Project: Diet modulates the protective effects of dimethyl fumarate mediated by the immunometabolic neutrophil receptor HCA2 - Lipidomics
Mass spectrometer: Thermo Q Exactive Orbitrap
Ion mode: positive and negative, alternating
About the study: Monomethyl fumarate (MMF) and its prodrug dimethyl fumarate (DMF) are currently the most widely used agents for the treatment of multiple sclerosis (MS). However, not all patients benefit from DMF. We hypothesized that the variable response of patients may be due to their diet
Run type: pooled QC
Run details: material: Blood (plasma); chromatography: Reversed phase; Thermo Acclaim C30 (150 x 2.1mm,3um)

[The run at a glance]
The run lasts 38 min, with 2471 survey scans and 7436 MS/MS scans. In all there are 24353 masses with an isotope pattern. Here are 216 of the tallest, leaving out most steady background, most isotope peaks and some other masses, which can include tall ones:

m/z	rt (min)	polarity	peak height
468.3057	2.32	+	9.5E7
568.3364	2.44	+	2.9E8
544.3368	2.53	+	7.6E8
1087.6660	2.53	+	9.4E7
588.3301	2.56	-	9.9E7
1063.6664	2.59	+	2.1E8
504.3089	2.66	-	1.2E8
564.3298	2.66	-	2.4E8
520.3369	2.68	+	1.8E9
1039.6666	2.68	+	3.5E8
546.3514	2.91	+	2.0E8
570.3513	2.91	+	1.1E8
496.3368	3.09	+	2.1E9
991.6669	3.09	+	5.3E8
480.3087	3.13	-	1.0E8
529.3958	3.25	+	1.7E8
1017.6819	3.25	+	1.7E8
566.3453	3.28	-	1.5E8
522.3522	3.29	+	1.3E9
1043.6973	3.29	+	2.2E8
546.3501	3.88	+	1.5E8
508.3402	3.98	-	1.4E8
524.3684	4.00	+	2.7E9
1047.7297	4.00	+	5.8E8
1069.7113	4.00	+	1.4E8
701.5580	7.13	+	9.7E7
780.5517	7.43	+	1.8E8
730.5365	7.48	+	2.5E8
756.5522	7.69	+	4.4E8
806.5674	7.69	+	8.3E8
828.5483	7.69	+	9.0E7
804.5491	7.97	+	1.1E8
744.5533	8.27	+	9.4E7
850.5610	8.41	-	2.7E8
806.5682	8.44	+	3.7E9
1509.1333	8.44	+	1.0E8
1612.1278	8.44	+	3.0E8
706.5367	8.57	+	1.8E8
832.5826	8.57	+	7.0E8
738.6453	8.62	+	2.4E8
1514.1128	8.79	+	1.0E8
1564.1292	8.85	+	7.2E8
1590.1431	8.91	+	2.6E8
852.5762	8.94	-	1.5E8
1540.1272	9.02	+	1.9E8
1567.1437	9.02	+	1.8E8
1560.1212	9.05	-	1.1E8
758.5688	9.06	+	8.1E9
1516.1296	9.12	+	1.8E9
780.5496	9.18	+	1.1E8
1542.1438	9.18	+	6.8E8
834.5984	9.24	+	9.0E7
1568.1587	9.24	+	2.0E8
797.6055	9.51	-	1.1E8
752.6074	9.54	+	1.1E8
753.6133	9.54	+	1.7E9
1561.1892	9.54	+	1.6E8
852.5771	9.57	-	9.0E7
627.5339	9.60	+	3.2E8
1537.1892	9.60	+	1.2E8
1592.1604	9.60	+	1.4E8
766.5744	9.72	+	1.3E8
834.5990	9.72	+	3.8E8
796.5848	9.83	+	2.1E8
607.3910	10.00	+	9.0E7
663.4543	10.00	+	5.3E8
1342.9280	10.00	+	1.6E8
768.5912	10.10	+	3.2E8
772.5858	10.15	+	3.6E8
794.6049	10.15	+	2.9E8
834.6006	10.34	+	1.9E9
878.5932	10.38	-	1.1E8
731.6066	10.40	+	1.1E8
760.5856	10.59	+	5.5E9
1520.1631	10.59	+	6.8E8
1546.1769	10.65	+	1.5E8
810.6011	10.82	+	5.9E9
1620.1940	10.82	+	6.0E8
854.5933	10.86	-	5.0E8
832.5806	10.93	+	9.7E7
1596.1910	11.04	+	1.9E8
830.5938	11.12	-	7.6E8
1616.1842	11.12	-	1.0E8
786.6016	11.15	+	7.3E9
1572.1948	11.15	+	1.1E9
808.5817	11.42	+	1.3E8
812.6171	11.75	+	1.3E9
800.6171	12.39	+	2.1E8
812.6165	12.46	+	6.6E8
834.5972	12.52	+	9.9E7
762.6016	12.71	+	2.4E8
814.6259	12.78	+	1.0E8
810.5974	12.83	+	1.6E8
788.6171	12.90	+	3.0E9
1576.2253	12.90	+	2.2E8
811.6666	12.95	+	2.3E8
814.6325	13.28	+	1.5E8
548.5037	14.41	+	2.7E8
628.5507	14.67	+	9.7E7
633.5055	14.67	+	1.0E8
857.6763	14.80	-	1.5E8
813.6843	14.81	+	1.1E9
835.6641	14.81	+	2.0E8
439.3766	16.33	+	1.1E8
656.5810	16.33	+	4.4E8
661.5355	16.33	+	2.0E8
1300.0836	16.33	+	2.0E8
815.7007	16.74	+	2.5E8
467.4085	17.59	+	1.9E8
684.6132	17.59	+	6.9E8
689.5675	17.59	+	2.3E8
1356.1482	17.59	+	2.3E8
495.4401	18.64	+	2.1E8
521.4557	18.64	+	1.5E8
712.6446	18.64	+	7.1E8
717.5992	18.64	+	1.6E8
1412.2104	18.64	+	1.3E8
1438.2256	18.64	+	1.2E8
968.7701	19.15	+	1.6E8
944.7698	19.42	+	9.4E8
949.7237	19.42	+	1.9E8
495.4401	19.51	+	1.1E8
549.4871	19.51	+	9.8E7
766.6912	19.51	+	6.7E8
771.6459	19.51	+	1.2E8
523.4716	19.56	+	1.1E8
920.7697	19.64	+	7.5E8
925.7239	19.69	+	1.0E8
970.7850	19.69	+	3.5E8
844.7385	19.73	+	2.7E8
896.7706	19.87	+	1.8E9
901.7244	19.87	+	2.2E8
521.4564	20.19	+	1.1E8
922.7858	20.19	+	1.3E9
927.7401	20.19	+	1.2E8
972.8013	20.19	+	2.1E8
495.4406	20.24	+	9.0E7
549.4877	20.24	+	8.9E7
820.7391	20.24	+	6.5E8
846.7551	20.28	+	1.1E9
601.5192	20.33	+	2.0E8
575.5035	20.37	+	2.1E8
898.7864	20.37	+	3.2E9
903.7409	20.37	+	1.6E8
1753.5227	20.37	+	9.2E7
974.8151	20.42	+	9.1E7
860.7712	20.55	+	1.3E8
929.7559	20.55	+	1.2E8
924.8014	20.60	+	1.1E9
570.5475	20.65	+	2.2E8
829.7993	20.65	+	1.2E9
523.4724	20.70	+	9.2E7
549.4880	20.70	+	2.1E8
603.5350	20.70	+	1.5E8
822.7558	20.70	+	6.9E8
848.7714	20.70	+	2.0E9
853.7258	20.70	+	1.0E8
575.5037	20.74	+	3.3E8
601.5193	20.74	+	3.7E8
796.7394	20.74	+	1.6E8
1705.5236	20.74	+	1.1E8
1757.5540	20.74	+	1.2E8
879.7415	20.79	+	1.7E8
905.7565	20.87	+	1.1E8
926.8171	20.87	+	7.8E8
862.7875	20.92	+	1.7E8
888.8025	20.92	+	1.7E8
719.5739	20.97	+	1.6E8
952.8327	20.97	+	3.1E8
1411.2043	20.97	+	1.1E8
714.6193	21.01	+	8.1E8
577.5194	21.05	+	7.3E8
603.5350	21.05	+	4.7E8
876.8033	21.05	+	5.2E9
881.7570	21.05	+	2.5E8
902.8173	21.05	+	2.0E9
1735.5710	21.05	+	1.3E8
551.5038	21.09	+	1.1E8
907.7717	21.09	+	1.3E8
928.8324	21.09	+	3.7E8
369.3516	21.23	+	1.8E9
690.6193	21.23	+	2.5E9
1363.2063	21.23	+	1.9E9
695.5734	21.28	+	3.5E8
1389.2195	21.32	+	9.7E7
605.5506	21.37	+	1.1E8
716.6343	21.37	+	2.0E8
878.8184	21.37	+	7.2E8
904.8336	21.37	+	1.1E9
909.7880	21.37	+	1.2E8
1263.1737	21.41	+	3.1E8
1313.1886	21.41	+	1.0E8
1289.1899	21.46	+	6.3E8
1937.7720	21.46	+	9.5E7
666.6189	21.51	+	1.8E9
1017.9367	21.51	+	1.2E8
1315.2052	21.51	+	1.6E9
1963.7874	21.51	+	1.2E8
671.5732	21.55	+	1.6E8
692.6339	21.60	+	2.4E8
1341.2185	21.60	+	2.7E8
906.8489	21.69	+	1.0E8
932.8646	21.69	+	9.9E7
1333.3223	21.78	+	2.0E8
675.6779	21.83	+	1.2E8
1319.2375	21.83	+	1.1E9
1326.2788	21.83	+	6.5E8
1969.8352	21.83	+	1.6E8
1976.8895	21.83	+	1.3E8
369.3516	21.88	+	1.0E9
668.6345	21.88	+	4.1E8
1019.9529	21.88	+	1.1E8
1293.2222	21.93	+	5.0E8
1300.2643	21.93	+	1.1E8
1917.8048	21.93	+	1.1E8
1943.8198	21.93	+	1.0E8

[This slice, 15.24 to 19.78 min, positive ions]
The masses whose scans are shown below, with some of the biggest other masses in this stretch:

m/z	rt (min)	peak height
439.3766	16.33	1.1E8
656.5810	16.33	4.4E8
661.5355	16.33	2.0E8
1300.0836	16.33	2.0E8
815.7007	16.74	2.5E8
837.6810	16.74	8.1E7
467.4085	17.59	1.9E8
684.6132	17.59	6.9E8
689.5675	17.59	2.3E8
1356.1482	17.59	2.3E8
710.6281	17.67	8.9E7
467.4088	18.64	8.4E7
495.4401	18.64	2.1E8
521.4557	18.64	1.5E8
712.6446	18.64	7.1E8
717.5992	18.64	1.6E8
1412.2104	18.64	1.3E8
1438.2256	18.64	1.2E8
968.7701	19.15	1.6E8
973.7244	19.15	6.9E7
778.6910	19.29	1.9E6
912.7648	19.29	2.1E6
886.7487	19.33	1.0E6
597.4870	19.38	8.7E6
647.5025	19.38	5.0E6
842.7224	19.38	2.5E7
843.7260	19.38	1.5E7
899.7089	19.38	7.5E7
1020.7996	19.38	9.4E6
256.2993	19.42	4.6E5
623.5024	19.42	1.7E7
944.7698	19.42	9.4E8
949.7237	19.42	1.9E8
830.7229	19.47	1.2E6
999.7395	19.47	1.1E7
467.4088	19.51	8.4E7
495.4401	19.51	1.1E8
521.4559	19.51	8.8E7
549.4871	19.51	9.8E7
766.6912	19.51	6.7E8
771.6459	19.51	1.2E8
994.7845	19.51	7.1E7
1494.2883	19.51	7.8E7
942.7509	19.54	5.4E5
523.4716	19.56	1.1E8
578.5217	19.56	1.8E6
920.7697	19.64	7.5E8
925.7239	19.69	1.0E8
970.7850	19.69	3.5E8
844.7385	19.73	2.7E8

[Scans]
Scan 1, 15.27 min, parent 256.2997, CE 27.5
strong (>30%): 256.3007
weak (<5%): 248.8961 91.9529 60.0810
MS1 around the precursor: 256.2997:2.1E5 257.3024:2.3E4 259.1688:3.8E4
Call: Tentative composition C17H38N+.

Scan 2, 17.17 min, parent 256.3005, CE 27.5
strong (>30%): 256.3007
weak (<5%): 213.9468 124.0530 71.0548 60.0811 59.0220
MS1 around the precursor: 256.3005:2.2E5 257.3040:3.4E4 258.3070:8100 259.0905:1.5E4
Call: Ion formula C17H38N+; adduct and structure open.

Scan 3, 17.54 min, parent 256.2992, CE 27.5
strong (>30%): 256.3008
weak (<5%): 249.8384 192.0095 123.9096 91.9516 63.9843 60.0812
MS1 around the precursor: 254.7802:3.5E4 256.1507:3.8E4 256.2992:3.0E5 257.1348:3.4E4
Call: Tentative composition C17H38N+.

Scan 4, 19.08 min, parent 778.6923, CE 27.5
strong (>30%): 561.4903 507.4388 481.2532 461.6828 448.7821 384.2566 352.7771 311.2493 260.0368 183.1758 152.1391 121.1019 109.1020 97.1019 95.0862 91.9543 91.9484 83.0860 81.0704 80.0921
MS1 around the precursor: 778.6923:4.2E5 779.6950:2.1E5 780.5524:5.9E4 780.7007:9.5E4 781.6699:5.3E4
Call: Tentative composition C48H92NO6+.

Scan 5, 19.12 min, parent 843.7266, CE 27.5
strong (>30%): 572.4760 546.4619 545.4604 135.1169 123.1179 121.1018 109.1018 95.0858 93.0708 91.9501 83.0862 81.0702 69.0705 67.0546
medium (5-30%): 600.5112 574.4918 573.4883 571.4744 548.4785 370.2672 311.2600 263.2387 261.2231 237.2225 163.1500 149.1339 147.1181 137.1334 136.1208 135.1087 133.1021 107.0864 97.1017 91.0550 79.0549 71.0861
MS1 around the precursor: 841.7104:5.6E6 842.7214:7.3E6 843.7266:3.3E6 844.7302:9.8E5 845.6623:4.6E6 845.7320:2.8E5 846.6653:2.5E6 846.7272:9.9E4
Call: Tentative composition C53H96NO6+.

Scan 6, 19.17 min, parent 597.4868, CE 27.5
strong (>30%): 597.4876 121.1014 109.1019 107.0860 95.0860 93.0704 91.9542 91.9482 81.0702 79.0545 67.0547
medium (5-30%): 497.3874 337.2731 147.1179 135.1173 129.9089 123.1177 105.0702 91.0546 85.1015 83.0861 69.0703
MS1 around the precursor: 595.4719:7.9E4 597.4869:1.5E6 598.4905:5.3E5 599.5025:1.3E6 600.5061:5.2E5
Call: Tentative composition C39H65O4+.
Peak assignments:
  597.4876: C39H65O4+ precursor
  337.2731: C21H37O3+
  147.1179: C11H15+
  135.1173: C10H15+
  123.1177: C9H15+
  121.1014: C9H13+
  109.1019: C8H13+
  107.0860: C8H11+
  105.0702: C8H9+
  95.0860: C7H11+
  93.0704: C7H9+
  91.0546: C7H7+
  85.1015: C6H13+
  83.0861: C6H11+
  81.0702: C6H9+
  79.0545: C6H7+
  69.0703: C5H9+
  67.0547: C5H7+

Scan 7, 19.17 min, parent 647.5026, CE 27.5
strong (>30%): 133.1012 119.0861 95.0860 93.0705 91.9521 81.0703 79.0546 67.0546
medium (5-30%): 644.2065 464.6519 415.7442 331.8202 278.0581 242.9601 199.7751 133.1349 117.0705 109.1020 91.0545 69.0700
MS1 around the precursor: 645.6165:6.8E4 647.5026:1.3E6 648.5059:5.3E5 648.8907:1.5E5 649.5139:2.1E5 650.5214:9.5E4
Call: Tentative composition C43H67O4+. This scan alone may not settle the call. Estimated probability 0.86.
Peak assignments:
  133.1012: C10H13+
  119.0861: C9H11+
  117.0705: C9H9+
  109.1020: C8H13+
  95.0860: C7H11+
  93.0705: C7H9+
  91.0545: C7H7+
  81.0703: C6H9+
  79.0546: C6H7+
  69.0700: C5H9+
  67.0546: C5H7+

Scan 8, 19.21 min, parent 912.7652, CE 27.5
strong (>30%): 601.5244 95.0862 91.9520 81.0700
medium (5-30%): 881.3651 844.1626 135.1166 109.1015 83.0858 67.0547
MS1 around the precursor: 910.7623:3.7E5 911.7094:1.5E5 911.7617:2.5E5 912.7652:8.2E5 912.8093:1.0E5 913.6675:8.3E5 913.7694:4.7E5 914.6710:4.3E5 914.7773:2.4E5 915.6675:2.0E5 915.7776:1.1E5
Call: Tentative composition C57H102NO7+.
Peak assignments:
  601.5244: C39H69O4+
  135.1166: C10H15+
  109.1015: C8H13+
  95.0862: C7H11+
  83.0858: C6H11+
  81.0700: C6H9+
  67.0547: C5H7+

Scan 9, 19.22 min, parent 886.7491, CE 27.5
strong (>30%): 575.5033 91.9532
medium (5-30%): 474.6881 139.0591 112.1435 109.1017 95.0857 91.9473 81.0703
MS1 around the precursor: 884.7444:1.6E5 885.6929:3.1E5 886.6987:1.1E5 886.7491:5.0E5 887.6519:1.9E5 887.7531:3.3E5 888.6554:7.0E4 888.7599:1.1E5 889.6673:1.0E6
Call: Tentative composition C55H100NO7+.
Peak assignments:
  575.5033: C37H67O4+
  109.1017: C8H13+
  95.0857: C7H11+
  81.0703: C6H9+

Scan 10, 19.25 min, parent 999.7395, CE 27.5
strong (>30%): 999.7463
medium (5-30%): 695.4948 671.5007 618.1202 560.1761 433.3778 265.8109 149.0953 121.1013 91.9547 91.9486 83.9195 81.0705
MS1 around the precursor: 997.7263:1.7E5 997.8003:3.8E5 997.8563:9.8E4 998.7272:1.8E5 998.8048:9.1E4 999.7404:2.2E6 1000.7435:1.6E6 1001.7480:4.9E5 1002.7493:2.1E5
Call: Ion formula C65H100NaO6+; adduct and structure open. This ion alone may not settle the call.

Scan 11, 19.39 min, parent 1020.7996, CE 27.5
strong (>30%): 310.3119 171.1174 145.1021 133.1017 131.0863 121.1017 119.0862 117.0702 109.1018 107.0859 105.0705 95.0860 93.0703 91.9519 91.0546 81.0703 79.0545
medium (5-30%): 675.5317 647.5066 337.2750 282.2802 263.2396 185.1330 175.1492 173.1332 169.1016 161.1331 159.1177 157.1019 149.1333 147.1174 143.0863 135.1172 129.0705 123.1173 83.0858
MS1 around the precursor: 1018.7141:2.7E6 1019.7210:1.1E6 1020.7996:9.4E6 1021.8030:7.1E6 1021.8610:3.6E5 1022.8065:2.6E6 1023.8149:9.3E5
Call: Ion formula C67H106NO6+; adduct and structure open. Estimated probability 0.93.
Peak assignments:
  647.5066: C43H67O4+
  337.2750: C21H37O3+
  310.3119: C20H40NO+
  282.2802: C18H36NO+
  263.2396: C18H31O+
  185.1330: C14H17+
  175.1492: C13H19+
  173.1332: C13H17+
  171.1174: C13H15+
  169.1016: C13H13+
  161.1331: C12H17+
  159.1177: C12H15+
  157.1019: C12H13+
  149.1333: C11H17+
  147.1174: C11H15+
  145.1021: C11H13+
  143.0863: C11H11+
  135.1172: C10H15+
  133.1017: C10H13+
  131.0863: C10H11+
  129.0705: C10H9+
  123.1173: C9H15+
  121.1017: C9H13+
  119.0862: C9H11+
  117.0702: C9H9+
  109.1018: C8H13+
  107.0859: C8H11+
  105.0705: C8H9+
  95.0860: C7H11+
  93.0703: C7H9+
  91.0546: C7H7+
  83.0858: C6H11+
  81.0703: C6H9+
  79.0545: C6H7+

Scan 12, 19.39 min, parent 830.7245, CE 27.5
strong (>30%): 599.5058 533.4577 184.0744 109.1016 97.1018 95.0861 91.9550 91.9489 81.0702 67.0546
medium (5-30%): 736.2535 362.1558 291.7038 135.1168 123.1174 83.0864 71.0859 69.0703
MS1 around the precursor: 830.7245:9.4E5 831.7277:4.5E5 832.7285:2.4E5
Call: Level 4: C52H96NO6+.
Peak assignments:
  599.5058: C39H67O4+
  533.4577: C34H61O4+
  135.1168: C10H15+
  123.1174: C9H15+
  109.1016: C8H13+
  97.1018: C7H13+
  95.0861: C7H11+
  83.0864: C6H11+
  81.0702: C6H9+
  71.0859: C5H11+
  69.0703: C5H9+
  67.0546: C5H7+

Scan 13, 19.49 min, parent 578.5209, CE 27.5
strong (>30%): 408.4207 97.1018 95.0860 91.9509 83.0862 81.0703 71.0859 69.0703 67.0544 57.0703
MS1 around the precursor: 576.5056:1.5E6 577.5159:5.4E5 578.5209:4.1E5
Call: Tentative composition C37H69O4+. What was isolated is the M+1 isotope of that ion. Estimated probability 0.81.

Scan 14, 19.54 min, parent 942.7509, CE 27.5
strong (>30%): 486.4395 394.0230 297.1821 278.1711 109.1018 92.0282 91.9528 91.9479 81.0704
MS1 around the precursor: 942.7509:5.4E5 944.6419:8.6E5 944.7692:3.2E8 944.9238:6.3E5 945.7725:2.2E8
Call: Ion formula C61H100NO6+; adduct and structure open. This scan alone may not settle the call.

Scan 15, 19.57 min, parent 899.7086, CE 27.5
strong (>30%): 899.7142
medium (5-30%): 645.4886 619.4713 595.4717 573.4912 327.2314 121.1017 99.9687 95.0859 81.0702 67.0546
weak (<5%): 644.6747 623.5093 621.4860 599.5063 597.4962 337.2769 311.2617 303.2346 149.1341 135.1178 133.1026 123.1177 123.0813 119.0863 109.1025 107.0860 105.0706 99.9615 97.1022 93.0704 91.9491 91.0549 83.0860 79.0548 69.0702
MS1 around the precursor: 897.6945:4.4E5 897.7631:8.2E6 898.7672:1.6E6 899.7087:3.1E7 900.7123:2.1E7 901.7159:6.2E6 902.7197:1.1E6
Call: Tentative composition C57H96NaO6+.
Peak assignments:
  899.7142: C57H96NaO6+ precursor
  623.5093: C41H67O4+
  337.2769: C21H37O3+
  303.2346: C20H31O2+
  149.1341: C11H17+
  135.1178: C10H15+
  133.1026: C10H13+
  123.1177: C9H15+
  123.0813: C8H11O+
  121.1017: C9H13+
  119.0863: C9H11+
  109.1025: C8H13+
  107.0860: C8H11+
  105.0706: C8H9+
  97.1022: C7H13+
  95.0859: C7H11+
  93.0704: C7H9+
  91.0549: C7H7+
  83.0860: C6H11+
  81.0702: C6H9+
  79.0548: C6H7+
  69.0702: C5H9+
  67.0546: C5H7+

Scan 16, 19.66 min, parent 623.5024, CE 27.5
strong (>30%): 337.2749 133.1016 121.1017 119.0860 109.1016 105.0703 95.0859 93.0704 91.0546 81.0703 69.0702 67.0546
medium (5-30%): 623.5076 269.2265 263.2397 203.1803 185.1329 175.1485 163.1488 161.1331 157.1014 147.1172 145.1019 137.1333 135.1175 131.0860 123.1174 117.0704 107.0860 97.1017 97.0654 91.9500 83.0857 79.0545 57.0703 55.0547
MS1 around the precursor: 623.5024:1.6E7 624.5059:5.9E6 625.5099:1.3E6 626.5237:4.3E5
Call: Ion formula C41H67O4+; adduct and structure open. Estimated probability 0.97.
Peak assignments:
  623.5076: C41H67O4+ precursor
  337.2749: C21H37O3+
  269.2265: C20H29+
  263.2397: C18H31O+
  203.1803: C15H23+
  185.1329: C14H17+
  175.1485: C13H19+
  163.1488: C12H19+
  161.1331: C12H17+
  157.1014: C12H13+
  147.1172: C11H15+
  145.1019: C11H13+
  137.1333: C10H17+
  135.1175: C10H15+
  133.1016: C10H13+
  131.0860: C10H11+
  123.1174: C9H15+
  121.1017: C9H13+
  119.0860: C9H11+
  117.0704: C9H9+
  109.1016: C8H13+
  107.0860: C8H11+
  105.0703: C8H9+
  97.1017: C7H13+
  97.0654: C6H9O+
  95.0859: C7H11+
  93.0704: C7H9+
  91.0546: C7H7+
  83.0857: C6H11+
  81.0703: C6H9+
  79.0545: C6H7+
  69.0702: C5H9+
  67.0546: C5H7+
  57.0703: C4H9+
  55.0547: C4H7+

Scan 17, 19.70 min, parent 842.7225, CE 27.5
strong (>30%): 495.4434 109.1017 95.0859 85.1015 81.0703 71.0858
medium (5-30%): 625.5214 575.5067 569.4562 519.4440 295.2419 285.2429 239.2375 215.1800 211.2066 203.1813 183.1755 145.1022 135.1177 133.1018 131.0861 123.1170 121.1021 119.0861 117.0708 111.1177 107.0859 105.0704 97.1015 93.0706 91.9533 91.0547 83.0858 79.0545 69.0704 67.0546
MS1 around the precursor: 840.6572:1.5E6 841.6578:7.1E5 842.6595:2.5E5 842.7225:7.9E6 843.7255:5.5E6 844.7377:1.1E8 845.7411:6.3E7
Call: Lipid: TG 50:5 (C53H92O6, [M+NH4]+). Only the total of carbons and double bonds is known.
Peak assignments:
  625.5214: C41H69O4+
  575.5067: C37H67O4+
  569.4562: C37H61O4+
  519.4440: C33H59O4+
  495.4434: C31H59O4+
  295.2419: C22H31+
  285.2429: C17H33O3+
  239.2375: C16H31O+
  215.1800: C16H23+
  211.2066: C14H27O+
  203.1813: C15H23+
  183.1755: C12H23O+
  145.1022: C11H13+
  135.1177: C10H15+
  133.1018: C10H13+
  131.0861: C10H11+
  123.1170: C9H15+
  121.1021: C9H13+
  119.0861: C9H11+
  117.0708: C9H9+
  111.1177: C8H15+
  109.1017: C8H13+
  107.0859: C8H11+
  105.0704: C8H9+
  97.1015: C7H13+
  95.0859: C7H11+
  93.0706: C7H9+
  91.0547: C7H7+
  85.1015: C6H13+
  83.0858: C6H11+
  81.0703: C6H9+
  79.0545: C6H7+
  71.0858: C5H11+
  69.0704: C5H9+
  67.0546: C5H7+

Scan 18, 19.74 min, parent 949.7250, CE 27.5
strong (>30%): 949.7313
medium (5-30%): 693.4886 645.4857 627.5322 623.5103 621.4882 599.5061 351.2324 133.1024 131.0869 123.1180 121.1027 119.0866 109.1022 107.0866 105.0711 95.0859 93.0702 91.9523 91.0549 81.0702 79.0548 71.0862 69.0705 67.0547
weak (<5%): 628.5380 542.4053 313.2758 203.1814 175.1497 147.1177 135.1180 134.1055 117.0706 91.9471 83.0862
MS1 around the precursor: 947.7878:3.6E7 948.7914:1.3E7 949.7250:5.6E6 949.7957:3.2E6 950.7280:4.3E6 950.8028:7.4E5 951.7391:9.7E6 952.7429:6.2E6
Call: Tentative composition C61H98NaO6+.
Peak assignments:
  949.7313: C61H98NaO6+ precursor
  693.4886: C45H66NaO4+
  627.5322: C39H72NaO4+
  313.2758: C19H37O3+
  203.1814: C15H23+
  175.1497: C13H19+
  147.1177: C11H15+
  135.1180: C10H15+
  133.1024: C10H13+
  131.0869: C10H11+
  123.1180: C9H15+
  121.1027: C9H13+
  119.0866: C9H11+
  117.0706: C9H9+
  109.1022: C8H13+
  107.0866: C8H11+
  105.0711: C8H9+
  95.0859: C7H11+
  93.0702: C7H9+
  91.0549: C7H7+
  83.0862: C6H11+
  81.0702: C6H9+
  79.0548: C6H7+
  71.0862: C5H11+
  69.0705: C5H9+
  67.0547: C5H7+

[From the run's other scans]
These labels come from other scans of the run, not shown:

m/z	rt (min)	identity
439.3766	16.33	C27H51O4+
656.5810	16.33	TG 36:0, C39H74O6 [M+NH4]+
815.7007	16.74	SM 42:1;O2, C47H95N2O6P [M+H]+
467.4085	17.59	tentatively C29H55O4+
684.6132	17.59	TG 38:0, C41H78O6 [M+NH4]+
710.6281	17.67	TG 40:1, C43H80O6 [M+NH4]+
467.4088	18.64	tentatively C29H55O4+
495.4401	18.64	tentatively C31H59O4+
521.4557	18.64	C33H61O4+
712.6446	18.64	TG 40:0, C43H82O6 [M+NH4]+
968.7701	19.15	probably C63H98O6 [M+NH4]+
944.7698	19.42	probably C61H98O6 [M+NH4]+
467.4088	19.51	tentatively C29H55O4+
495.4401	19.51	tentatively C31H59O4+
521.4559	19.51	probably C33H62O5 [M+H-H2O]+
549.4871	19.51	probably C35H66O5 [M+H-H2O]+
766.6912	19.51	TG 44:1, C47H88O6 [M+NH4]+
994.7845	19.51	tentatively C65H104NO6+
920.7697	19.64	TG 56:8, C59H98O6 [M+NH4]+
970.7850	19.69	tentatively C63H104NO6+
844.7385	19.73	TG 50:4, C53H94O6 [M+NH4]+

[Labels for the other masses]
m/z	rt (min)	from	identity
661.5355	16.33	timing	probably [M+Na]+ of the molecule that gives 656.5810 (TG 36:0)
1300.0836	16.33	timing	probably [2M+Na]+ of the molecule that gives 656.5810 (TG 36:0)
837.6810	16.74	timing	probably [M+Na]+ of the molecule that gives 815.7007 (SM 42:1;O2)
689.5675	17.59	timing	probably [M+Na]+ of the molecule that gives 684.6132 (TG 38:0)
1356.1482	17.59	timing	probably [2M+Na]+ of the molecule that gives 684.6132 (TG 38:0)
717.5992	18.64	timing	probably [M+Na]+ of the molecule that gives 712.6446 (TG 40:0)
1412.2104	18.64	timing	probably [2M+Na]+ of the molecule that gives 712.6446 (TG 40:0)
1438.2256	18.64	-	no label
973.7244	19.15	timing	probably [M+Na]+ of the molecule that gives 968.7701 (C63H98O6)
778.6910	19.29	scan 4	tentatively C48H92NO6+
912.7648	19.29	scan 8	tentatively C57H102NO7+
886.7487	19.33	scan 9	tentatively C55H100NO7+
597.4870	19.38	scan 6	tentatively C39H65O4+
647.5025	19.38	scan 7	tentatively C43H67O4+
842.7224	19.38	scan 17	TG 50:5, C53H92O6 [M+NH4]+
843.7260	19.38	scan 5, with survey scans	probably an isotope peak of 842.7224
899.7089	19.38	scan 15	tentatively C57H96NaO6+
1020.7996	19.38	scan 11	C67H106NO6+
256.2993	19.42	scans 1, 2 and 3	tentatively C17H38N+
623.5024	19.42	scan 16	C41H67O4+
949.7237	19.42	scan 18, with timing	probably [M+Na]+ of the molecule that gives 944.7698 (C61H98O6)
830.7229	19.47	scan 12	C52H96NO6+
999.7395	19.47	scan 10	probably C65H100NaO6+
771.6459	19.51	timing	probably [M+Na]+ of the molecule that gives 766.6912 (TG 44:1)
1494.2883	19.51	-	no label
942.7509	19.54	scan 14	probably C61H100NO6+
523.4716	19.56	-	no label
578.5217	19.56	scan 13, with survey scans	probably an isotope peak of 577.5182
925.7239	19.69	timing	probably [M+Na]+ of the molecule that gives 920.7697 (TG 56:8)

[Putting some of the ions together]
- At 16.33 min, 3 masses probably come from one molecule, TG 36:0 (C39H74O6): 656.5810 [M+NH4]+, 661.5355 [M+Na]+ and 1300.0836 [2M+Na]+.
- At 16.74 min, 2 masses probably come from one molecule, SM 42:1;O2 (C47H95N2O6P): 815.7007 [M+H]+ and 837.6810 [M+Na]+.
- At 17.59 min, 3 masses probably come from one molecule, TG 38:0 (C41H78O6): 684.6132 [M+NH4]+, 689.5675 [M+Na]+ and 1356.1482 [2M+Na]+.
- At 18.64 min, 3 masses probably come from one molecule, TG 40:0 (C43H82O6): 712.6446 [M+NH4]+, 717.5992 [M+Na]+ and 1412.2104 [2M+Na]+.
- At 19.15 min, 2 masses probably come from one molecule, C63H98O6: 968.7701 [M+NH4]+ and 973.7244 [M+Na]+.
- At 19.42 min, 2 masses probably come from one molecule, C61H98O6: 944.7698 [M+NH4]+ and 949.7237 [M+Na]+.
- At 19.51 min, 2 masses probably come from one molecule, TG 44:1 (C47H88O6): 766.6912 [M+NH4]+ and 771.6459 [M+Na]+.
- At 19.64 min, 2 masses probably come from one molecule, TG 56:8 (C59H98O6): 920.7697 [M+NH4]+ and 925.7239 [M+Na]+.